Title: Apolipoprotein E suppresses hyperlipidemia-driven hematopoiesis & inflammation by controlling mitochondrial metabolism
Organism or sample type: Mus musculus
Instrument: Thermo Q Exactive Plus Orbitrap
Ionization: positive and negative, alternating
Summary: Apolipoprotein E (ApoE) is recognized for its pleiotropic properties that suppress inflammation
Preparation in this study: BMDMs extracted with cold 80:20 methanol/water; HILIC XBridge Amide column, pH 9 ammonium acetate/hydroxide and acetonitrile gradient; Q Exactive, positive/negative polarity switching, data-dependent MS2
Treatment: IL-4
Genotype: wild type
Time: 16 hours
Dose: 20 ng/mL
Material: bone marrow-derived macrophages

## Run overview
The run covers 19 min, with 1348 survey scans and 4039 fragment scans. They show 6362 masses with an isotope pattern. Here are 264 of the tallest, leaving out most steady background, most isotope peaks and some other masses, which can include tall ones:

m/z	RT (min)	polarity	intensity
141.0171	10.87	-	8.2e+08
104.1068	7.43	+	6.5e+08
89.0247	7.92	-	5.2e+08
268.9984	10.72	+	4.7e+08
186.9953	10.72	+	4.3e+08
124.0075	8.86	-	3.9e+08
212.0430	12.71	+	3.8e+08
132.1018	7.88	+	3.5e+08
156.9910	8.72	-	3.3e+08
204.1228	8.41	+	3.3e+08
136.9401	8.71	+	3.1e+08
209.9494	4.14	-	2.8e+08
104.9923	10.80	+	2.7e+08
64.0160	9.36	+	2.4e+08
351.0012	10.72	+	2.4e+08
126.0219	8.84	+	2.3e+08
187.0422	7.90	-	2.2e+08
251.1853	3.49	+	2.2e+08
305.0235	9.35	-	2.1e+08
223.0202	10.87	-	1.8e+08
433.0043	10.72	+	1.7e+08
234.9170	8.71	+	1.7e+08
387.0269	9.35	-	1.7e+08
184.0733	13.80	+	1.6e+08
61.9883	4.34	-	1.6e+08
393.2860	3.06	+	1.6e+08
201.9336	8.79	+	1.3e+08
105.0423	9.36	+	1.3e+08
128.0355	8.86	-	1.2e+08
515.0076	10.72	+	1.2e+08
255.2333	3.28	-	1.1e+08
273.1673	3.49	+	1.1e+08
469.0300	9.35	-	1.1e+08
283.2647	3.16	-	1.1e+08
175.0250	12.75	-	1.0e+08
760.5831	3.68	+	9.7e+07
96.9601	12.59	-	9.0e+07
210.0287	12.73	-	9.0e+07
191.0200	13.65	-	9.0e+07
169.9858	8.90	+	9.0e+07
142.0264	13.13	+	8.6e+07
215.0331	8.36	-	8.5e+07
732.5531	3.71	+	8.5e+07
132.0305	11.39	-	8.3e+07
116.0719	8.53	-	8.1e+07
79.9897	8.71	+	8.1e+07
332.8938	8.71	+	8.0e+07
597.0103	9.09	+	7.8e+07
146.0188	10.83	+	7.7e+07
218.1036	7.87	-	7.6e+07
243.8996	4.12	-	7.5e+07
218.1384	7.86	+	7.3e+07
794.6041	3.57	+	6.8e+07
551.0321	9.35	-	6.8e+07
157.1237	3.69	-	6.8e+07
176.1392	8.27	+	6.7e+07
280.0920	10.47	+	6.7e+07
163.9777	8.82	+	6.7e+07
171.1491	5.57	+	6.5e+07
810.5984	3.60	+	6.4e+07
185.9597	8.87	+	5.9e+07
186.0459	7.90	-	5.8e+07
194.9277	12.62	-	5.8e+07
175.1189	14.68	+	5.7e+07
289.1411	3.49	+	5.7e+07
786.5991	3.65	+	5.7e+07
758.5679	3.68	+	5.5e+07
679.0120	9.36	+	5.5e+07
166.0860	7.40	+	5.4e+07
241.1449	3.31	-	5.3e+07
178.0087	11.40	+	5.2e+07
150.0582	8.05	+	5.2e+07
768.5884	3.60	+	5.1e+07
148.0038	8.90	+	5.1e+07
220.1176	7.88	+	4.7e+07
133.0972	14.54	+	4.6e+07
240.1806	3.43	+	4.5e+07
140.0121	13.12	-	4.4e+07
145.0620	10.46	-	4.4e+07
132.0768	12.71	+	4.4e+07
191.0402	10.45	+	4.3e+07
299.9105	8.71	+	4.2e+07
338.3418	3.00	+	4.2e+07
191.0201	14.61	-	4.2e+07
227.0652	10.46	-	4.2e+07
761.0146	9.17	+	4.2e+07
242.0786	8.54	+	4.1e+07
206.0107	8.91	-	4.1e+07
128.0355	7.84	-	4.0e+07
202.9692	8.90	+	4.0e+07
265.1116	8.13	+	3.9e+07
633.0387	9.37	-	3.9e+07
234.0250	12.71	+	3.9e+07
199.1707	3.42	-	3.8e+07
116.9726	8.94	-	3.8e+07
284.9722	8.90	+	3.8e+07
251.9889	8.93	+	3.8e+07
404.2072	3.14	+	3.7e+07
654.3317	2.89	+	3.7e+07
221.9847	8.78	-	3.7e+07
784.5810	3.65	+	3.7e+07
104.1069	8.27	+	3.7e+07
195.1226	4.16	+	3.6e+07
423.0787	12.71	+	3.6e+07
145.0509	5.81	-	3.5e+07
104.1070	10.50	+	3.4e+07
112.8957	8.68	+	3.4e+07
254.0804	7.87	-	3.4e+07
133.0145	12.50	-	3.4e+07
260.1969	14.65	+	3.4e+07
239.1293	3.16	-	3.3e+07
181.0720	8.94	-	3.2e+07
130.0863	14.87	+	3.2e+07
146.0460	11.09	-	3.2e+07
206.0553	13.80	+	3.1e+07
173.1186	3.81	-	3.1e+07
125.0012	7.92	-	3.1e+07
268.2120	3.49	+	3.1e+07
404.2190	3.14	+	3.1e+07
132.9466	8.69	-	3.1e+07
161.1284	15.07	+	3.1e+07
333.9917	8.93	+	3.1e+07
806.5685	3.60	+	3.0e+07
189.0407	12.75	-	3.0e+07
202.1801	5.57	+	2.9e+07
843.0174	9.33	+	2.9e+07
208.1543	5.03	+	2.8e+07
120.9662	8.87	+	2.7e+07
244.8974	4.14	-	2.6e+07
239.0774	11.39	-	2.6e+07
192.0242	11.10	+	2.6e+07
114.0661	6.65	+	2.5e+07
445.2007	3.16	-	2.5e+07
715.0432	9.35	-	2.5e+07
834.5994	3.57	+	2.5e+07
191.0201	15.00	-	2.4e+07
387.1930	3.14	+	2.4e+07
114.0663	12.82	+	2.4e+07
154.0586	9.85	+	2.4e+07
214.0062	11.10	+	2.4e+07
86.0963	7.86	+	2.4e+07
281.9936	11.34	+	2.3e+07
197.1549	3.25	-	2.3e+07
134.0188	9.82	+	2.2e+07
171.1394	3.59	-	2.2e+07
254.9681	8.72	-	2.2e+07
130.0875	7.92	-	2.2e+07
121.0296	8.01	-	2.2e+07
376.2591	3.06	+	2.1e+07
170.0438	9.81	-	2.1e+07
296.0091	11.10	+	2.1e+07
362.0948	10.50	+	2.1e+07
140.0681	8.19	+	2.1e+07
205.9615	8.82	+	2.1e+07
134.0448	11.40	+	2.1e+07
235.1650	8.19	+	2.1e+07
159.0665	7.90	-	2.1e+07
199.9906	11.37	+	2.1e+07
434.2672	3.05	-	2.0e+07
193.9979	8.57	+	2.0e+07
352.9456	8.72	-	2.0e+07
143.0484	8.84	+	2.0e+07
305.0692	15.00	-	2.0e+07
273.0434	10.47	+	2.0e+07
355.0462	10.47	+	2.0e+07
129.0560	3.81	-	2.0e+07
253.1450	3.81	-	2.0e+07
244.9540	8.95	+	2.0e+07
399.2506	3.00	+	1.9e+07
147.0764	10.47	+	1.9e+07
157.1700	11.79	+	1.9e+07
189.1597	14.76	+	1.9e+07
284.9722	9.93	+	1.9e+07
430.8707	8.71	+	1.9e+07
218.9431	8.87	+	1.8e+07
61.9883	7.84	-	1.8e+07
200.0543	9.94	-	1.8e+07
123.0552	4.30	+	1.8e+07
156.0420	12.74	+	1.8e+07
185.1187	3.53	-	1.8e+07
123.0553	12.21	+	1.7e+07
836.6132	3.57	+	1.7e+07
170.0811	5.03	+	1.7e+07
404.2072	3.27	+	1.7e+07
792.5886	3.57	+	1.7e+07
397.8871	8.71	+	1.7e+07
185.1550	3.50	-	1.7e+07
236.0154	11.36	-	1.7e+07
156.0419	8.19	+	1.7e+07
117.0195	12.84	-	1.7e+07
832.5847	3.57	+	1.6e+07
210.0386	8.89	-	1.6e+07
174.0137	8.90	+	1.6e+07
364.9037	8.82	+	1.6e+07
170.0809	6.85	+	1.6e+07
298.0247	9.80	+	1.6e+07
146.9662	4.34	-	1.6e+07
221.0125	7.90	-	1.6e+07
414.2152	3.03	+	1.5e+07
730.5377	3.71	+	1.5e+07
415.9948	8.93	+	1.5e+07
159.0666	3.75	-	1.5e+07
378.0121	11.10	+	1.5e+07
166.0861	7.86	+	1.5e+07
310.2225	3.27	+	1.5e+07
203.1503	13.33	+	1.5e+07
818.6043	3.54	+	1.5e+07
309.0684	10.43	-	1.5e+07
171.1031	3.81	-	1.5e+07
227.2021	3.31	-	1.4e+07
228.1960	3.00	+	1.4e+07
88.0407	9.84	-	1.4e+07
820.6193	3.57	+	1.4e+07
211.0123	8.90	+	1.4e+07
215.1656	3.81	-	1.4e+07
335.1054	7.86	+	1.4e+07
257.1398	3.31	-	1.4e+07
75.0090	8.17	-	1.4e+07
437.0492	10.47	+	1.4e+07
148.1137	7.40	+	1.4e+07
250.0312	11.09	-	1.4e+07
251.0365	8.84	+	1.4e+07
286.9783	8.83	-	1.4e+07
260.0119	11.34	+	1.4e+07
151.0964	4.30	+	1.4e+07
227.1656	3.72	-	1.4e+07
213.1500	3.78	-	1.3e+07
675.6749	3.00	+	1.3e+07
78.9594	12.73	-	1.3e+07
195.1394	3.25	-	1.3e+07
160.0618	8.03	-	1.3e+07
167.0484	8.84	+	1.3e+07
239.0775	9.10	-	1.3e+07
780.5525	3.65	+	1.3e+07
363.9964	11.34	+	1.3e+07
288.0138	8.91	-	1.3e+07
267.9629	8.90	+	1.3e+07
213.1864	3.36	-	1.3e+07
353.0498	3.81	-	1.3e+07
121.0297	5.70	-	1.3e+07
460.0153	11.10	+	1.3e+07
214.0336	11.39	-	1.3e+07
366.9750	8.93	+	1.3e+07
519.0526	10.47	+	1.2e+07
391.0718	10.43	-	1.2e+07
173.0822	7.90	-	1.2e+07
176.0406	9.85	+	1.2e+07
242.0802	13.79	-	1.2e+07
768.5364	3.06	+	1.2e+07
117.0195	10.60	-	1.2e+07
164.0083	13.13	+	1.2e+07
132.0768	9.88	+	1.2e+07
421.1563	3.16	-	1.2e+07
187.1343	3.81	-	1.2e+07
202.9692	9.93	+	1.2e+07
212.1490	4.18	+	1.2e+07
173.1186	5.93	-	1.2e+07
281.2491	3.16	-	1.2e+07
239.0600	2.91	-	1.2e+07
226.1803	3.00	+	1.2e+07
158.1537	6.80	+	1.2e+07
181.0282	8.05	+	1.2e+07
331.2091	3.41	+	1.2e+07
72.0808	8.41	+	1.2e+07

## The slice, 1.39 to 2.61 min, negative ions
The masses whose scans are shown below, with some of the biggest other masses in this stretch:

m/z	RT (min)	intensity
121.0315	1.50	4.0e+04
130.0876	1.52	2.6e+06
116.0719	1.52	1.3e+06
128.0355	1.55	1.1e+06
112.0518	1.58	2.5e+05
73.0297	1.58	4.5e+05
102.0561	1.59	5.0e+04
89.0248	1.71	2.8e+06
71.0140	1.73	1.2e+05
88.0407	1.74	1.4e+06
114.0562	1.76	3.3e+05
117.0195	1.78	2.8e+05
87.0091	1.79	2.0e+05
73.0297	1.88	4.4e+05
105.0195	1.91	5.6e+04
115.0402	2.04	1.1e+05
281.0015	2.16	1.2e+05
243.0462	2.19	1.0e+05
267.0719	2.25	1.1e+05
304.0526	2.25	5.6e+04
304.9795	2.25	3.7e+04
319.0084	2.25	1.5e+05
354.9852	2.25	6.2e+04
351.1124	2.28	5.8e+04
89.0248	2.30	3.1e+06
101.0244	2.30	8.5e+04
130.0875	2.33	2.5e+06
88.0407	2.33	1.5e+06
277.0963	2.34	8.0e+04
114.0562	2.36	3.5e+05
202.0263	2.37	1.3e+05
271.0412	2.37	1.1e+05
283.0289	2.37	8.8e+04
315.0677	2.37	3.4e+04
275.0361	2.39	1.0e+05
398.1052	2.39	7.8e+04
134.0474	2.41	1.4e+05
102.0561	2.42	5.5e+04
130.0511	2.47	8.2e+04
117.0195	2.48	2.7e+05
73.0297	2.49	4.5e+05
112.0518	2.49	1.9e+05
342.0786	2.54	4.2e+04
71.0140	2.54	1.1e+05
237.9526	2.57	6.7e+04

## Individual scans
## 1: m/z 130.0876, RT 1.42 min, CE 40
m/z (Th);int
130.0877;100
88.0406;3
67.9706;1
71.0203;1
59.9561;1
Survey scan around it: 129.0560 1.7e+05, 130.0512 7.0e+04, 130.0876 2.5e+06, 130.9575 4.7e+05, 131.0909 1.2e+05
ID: The ion is C6H12NO2-.

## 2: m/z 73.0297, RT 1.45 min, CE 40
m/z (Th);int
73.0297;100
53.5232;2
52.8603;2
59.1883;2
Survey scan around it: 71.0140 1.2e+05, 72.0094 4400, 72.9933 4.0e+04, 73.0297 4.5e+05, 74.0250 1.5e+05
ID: The ion is C3H5O2-. A better scan would help confirm this.

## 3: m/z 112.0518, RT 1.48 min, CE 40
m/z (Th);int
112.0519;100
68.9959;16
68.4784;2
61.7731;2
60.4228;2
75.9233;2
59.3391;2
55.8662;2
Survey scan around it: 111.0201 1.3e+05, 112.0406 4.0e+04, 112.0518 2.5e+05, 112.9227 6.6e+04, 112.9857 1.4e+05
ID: Ion formula probably C4H6N3O-.

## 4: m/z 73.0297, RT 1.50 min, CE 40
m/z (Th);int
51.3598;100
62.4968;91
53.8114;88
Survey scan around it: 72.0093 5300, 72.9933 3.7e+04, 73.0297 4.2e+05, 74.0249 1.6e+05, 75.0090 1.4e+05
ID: The ion is C3H5O2-. A better scan would help confirm this. Some main peaks are unassigned, so the spectrum may be mixed.

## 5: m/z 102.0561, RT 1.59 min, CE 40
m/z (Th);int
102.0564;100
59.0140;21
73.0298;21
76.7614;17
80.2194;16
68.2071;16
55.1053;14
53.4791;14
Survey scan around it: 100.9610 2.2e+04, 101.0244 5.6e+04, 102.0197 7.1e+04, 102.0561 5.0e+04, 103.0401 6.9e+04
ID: C4H8NO2-; most likely C4H9NO2 as [M-H]-. No structure assigned. The spectrum may be mixed.

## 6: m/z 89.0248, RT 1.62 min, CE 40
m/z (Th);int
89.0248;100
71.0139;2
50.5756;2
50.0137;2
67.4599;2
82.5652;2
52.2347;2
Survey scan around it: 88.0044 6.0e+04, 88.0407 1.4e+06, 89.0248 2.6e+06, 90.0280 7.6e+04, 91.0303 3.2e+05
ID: C3H5O3-; most likely C3H6O3 as [M-H]-. No structure assigned.

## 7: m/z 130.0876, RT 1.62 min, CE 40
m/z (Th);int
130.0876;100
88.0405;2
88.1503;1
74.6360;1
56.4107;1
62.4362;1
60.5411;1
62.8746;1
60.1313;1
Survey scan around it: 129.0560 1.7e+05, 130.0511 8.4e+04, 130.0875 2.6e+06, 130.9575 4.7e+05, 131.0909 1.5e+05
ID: The ion is C6H12NO2-. A better scan would help confirm this.

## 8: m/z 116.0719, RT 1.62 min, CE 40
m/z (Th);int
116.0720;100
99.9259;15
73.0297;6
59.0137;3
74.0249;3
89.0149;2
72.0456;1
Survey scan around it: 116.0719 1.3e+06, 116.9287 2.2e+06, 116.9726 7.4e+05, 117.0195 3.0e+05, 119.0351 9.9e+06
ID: The ion is C5H10NO2-.

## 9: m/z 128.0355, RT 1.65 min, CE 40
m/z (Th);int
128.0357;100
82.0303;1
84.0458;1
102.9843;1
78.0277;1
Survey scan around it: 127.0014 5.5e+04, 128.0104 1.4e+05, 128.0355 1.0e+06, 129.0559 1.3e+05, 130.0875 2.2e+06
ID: The ion is C5H6NO3-.
Peak formulas, by exact mass: 128.0357 C5H6NO3- precursor; 84.0458 C4H6NO- (loss of CO2); 82.0303 C4H4NO- (loss of CH2O2)

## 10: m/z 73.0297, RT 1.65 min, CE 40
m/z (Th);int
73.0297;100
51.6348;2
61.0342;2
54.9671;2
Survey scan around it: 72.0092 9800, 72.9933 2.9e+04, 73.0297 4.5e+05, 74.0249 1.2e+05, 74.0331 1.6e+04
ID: The ion is C3H5O2-. A better scan would help confirm this.

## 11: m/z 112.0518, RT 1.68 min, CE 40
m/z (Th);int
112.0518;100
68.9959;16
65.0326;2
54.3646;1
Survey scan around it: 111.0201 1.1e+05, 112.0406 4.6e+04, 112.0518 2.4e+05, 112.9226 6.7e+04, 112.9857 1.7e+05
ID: Ion formula probably C4H6N3O-. A better scan would help confirm this.

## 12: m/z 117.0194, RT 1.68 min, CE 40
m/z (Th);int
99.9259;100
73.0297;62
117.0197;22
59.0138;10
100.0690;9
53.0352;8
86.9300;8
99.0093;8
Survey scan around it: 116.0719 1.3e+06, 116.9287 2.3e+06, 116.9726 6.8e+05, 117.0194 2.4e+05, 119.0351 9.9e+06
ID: The ion is C4H5O4-. The spectrum may be mixed.

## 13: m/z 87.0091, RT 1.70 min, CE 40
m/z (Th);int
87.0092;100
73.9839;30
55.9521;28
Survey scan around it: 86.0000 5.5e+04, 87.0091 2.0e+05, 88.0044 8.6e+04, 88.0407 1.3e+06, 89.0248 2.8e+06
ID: Ion formula probably C3H3O3-. May be an in-source fragment.

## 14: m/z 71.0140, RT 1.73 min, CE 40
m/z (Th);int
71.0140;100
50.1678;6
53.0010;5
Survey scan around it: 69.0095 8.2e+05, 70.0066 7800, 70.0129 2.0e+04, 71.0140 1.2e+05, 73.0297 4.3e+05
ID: Ion formula probably C3H3O2-. A better scan would help confirm this.

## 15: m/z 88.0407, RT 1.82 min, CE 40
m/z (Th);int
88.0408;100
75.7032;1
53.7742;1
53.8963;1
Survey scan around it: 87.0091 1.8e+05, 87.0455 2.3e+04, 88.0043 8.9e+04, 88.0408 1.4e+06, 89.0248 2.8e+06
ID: Ion formula probably C3H6NO2-. A better scan would help confirm this.

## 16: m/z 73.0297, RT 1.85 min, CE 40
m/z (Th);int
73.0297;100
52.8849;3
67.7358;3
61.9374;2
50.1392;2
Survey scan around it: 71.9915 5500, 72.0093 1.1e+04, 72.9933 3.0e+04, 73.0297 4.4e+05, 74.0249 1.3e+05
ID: Ion formula probably C3H5O2-. A better scan would help confirm this.

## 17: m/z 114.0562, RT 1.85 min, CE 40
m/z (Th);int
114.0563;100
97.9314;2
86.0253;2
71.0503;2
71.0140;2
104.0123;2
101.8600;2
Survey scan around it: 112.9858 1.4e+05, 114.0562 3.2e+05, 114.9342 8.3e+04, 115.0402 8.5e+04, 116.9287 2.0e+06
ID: C5H8NO2-; most likely C5H9NO2 as [M-H]-. No structure assigned.
Peak formulas, by exact mass: 114.0563 C5H8NO2- precursor; 86.0253 C3H4NO2- (loss of C2H4); 71.0503 C4H7O- (loss of HNCO); 71.0140 C3H3O2- (loss of C2H5N)

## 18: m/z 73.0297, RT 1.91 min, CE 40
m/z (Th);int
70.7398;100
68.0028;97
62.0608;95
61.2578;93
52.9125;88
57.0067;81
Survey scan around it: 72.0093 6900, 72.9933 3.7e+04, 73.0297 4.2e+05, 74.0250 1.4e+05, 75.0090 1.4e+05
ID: The ion is C3H5O2-. Some main peaks are unassigned, so the spectrum may be mixed.

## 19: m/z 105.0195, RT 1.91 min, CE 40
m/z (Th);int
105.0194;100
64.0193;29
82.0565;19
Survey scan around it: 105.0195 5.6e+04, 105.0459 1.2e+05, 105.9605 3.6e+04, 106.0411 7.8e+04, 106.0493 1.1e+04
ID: The ion is C3H5O4-. A better scan would help confirm this. The spectrum may be mixed.

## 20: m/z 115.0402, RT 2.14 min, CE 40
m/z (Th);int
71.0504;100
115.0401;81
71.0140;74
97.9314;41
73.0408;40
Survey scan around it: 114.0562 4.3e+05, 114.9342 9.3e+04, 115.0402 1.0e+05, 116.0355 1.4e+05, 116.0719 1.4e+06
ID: The ion is C5H7O3-.
Peak formulas, by exact mass: 115.0401 C5H7O3- precursor; 71.0504 C4H7O- (loss of CO2); 71.0140 C3H3O2- (loss of C2H4O)

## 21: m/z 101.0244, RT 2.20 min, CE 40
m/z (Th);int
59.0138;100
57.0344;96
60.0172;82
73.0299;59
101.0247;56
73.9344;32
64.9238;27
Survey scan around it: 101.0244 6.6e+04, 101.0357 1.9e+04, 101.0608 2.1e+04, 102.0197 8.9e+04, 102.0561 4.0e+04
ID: The ion is C4H5O3-.
Peak formulas, by exact mass: 101.0247 C4H5O3- precursor; 73.0299 C3H5O2- (loss of CO); 59.0138 C2H3O2- (loss of C2H2O); 57.0344 C3H5O- (loss of CO2)

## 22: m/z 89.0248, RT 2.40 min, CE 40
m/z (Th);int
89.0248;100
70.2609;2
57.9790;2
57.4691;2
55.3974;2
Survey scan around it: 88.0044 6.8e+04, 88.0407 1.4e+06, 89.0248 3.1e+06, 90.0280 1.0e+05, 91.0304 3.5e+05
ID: The ion is C3H5O3-. A better scan would help confirm this.

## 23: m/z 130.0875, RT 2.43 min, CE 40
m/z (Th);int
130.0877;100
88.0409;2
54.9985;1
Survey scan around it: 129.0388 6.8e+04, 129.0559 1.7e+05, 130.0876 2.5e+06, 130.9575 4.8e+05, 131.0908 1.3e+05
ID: The ion is C6H12NO2-. A better scan would help confirm this.
Peak formulas, by exact mass: 130.0877 C6H12NO2- precursor; 88.0409 C3H6NO2- (loss of C3H6)

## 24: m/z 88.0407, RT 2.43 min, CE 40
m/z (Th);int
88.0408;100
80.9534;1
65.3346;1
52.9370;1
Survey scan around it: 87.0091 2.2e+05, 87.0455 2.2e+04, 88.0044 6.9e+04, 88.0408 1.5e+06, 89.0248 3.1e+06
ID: Ion formula probably C3H6NO2-. May be an in-source fragment.

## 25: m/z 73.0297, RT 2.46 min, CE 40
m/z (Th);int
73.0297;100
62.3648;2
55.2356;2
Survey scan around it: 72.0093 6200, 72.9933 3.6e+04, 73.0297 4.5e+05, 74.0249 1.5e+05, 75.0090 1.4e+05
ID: The ion is C3H5O2-. May be an in-source fragment.

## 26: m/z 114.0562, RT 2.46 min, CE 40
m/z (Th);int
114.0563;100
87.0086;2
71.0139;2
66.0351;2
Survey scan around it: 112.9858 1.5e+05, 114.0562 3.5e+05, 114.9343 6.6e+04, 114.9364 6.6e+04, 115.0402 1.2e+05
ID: C5H8NO2-; most likely C5H9NO2 as [M-H]-. No structure assigned.
Peak formulas, by exact mass: 114.0563 C5H8NO2- precursor; 71.0139 C3H3O2- (loss of C2H5N); 66.0351 C4H4N- (loss of CH4O2)
Possible structures for C5H9NO2 [M-H]- (probability): Proline, O=C(O)C1CCCN1: 0.23; 4-methylazetidine-2-carboxylic acid, CC1CC(C(=O)O)N1: 0.11; 3-aminocyclobutane-1-carboxylic acid, NC1CC(C(=O)O)C1: 0.08; 1-methylazetidine-2-carboxylic acid, CN1CCC1C(=O)O: 0.05; 2-(ethenylamino)propanoic acid, C=CNC(C)C(=O)O: 0.03; none of these: 0.50

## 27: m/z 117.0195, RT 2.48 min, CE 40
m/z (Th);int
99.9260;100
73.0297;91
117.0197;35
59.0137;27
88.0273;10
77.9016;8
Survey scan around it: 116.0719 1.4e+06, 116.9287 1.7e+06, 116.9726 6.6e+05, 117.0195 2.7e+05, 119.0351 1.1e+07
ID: The ion is C4H5O4-. A better scan would help confirm this. The spectrum may be mixed.
Peak formulas, by exact mass: 117.0197 C4H5O4- precursor; 73.0297 C3H5O2- (loss of CO2); 59.0137 C2H3O2- (loss of C2H2O2)

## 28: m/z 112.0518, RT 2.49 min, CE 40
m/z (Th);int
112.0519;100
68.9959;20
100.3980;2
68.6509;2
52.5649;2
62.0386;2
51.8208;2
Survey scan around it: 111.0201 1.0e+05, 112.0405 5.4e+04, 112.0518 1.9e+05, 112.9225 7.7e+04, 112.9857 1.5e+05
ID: Ion formula probably C4H6N3O-. A better scan would help confirm this.

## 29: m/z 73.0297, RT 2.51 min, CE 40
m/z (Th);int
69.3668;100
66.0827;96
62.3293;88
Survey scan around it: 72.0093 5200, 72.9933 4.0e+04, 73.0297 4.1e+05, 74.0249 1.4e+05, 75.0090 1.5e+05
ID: The ion is C3H5O2-. May be an in-source fragment. Some main peaks are unassigned, so the spectrum may be mixed.

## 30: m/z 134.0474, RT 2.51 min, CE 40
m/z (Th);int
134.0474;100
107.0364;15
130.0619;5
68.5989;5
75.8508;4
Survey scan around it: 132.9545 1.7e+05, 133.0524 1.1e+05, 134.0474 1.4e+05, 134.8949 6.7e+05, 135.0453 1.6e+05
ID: The ion is C5H4N5-. A better scan would help confirm this.
Peak formulas, by exact mass: 134.0474 C5H4N5- precursor; 107.0364 C4H3N4- (loss of HCN)

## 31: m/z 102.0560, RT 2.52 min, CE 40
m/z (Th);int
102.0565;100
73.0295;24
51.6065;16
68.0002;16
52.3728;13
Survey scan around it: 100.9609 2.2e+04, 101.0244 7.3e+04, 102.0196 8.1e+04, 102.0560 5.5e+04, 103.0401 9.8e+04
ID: The ion is C4H8NO2-. A better scan would help confirm this. The spectrum may be mixed.

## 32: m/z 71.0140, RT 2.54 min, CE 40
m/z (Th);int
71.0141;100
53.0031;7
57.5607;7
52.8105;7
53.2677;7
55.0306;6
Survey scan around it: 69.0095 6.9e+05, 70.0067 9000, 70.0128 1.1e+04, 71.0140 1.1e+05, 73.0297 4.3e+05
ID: The ion is C3H3O2-. A better scan would help confirm this.

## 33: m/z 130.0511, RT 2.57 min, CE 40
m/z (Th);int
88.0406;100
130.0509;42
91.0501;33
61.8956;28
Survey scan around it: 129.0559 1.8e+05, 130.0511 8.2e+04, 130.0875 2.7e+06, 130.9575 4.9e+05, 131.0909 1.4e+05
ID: The ion is C5H8NO3-.
Peak formulas, by exact mass: 130.0509 C5H8NO3- precursor; 88.0406 C3H6NO2- (loss of C2H2O)

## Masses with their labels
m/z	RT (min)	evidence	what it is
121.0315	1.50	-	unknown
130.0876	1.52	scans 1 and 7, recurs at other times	probably C6H12NO2- (perhaps background, or a peak's tail)
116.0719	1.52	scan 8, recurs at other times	probably C5H10NO2- (perhaps background, or a peak's tail)
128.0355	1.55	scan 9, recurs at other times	C5H6NO3- (perhaps background, or a peak's tail)
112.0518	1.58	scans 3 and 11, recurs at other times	tentatively C4H6N3O- (perhaps background, or a peak's tail)
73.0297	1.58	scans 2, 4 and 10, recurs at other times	probably C3H5O2- (perhaps background, or a peak's tail)
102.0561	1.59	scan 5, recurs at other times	probably C4H9NO2 [M-H]- (the spectrum may be mixed) (perhaps background, or a peak's tail)
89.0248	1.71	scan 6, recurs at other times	probably C3H6O3 [M-H]- (perhaps background, or a peak's tail)
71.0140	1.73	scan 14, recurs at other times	tentatively C3H3O2- (perhaps background, or a peak's tail)
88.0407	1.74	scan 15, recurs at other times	tentatively C3H6NO2- (perhaps background, or a peak's tail)
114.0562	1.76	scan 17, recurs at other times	probably C5H9NO2 [M-H]- (perhaps background, or a peak's tail)
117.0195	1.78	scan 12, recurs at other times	probably C4H5O4- (the spectrum may be mixed) (perhaps background, or a peak's tail)
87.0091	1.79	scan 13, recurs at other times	tentatively C3H3O3- (perhaps background, or a peak's tail)
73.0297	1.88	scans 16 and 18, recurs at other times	tentatively C3H5O2- (perhaps background, or a peak's tail)
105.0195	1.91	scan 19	probably C3H5O4- (the spectrum may be mixed)
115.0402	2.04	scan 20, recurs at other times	C5H7O3- (perhaps background, or a peak's tail)
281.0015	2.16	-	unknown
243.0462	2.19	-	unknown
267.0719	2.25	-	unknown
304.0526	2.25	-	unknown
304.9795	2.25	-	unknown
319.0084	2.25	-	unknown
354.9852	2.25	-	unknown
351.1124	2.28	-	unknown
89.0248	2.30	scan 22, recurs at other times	probably C3H5O3- (perhaps background, or a peak's tail)
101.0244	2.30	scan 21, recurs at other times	C4H5O3- (perhaps background, or a peak's tail)
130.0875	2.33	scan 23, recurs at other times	probably C6H12NO2- (perhaps background, or a peak's tail)
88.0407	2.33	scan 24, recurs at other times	tentatively C3H6NO2- (perhaps background, or a peak's tail)
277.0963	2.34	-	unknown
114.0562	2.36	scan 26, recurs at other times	probably C5H9NO2 [M-H]- (perhaps background, or a peak's tail)
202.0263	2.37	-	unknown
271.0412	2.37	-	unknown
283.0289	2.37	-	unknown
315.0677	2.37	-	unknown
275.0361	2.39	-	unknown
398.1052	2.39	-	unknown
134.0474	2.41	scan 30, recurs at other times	probably C5H4N5- (perhaps background, or a peak's tail)
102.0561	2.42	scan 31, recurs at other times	probably C4H8NO2- (the spectrum may be mixed) (perhaps background, or a peak's tail)
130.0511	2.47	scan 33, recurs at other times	C5H8NO3- (perhaps background, or a peak's tail)
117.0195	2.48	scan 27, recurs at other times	probably C4H5O4- (the spectrum may be mixed) (perhaps background, or a peak's tail)
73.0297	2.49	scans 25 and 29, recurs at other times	probably C3H5O2- (perhaps background, or a peak's tail)
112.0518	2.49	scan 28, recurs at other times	tentatively C4H6N3O- (perhaps background, or a peak's tail)
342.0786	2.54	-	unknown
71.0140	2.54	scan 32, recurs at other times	probably C3H3O2- (perhaps background, or a peak's tail)
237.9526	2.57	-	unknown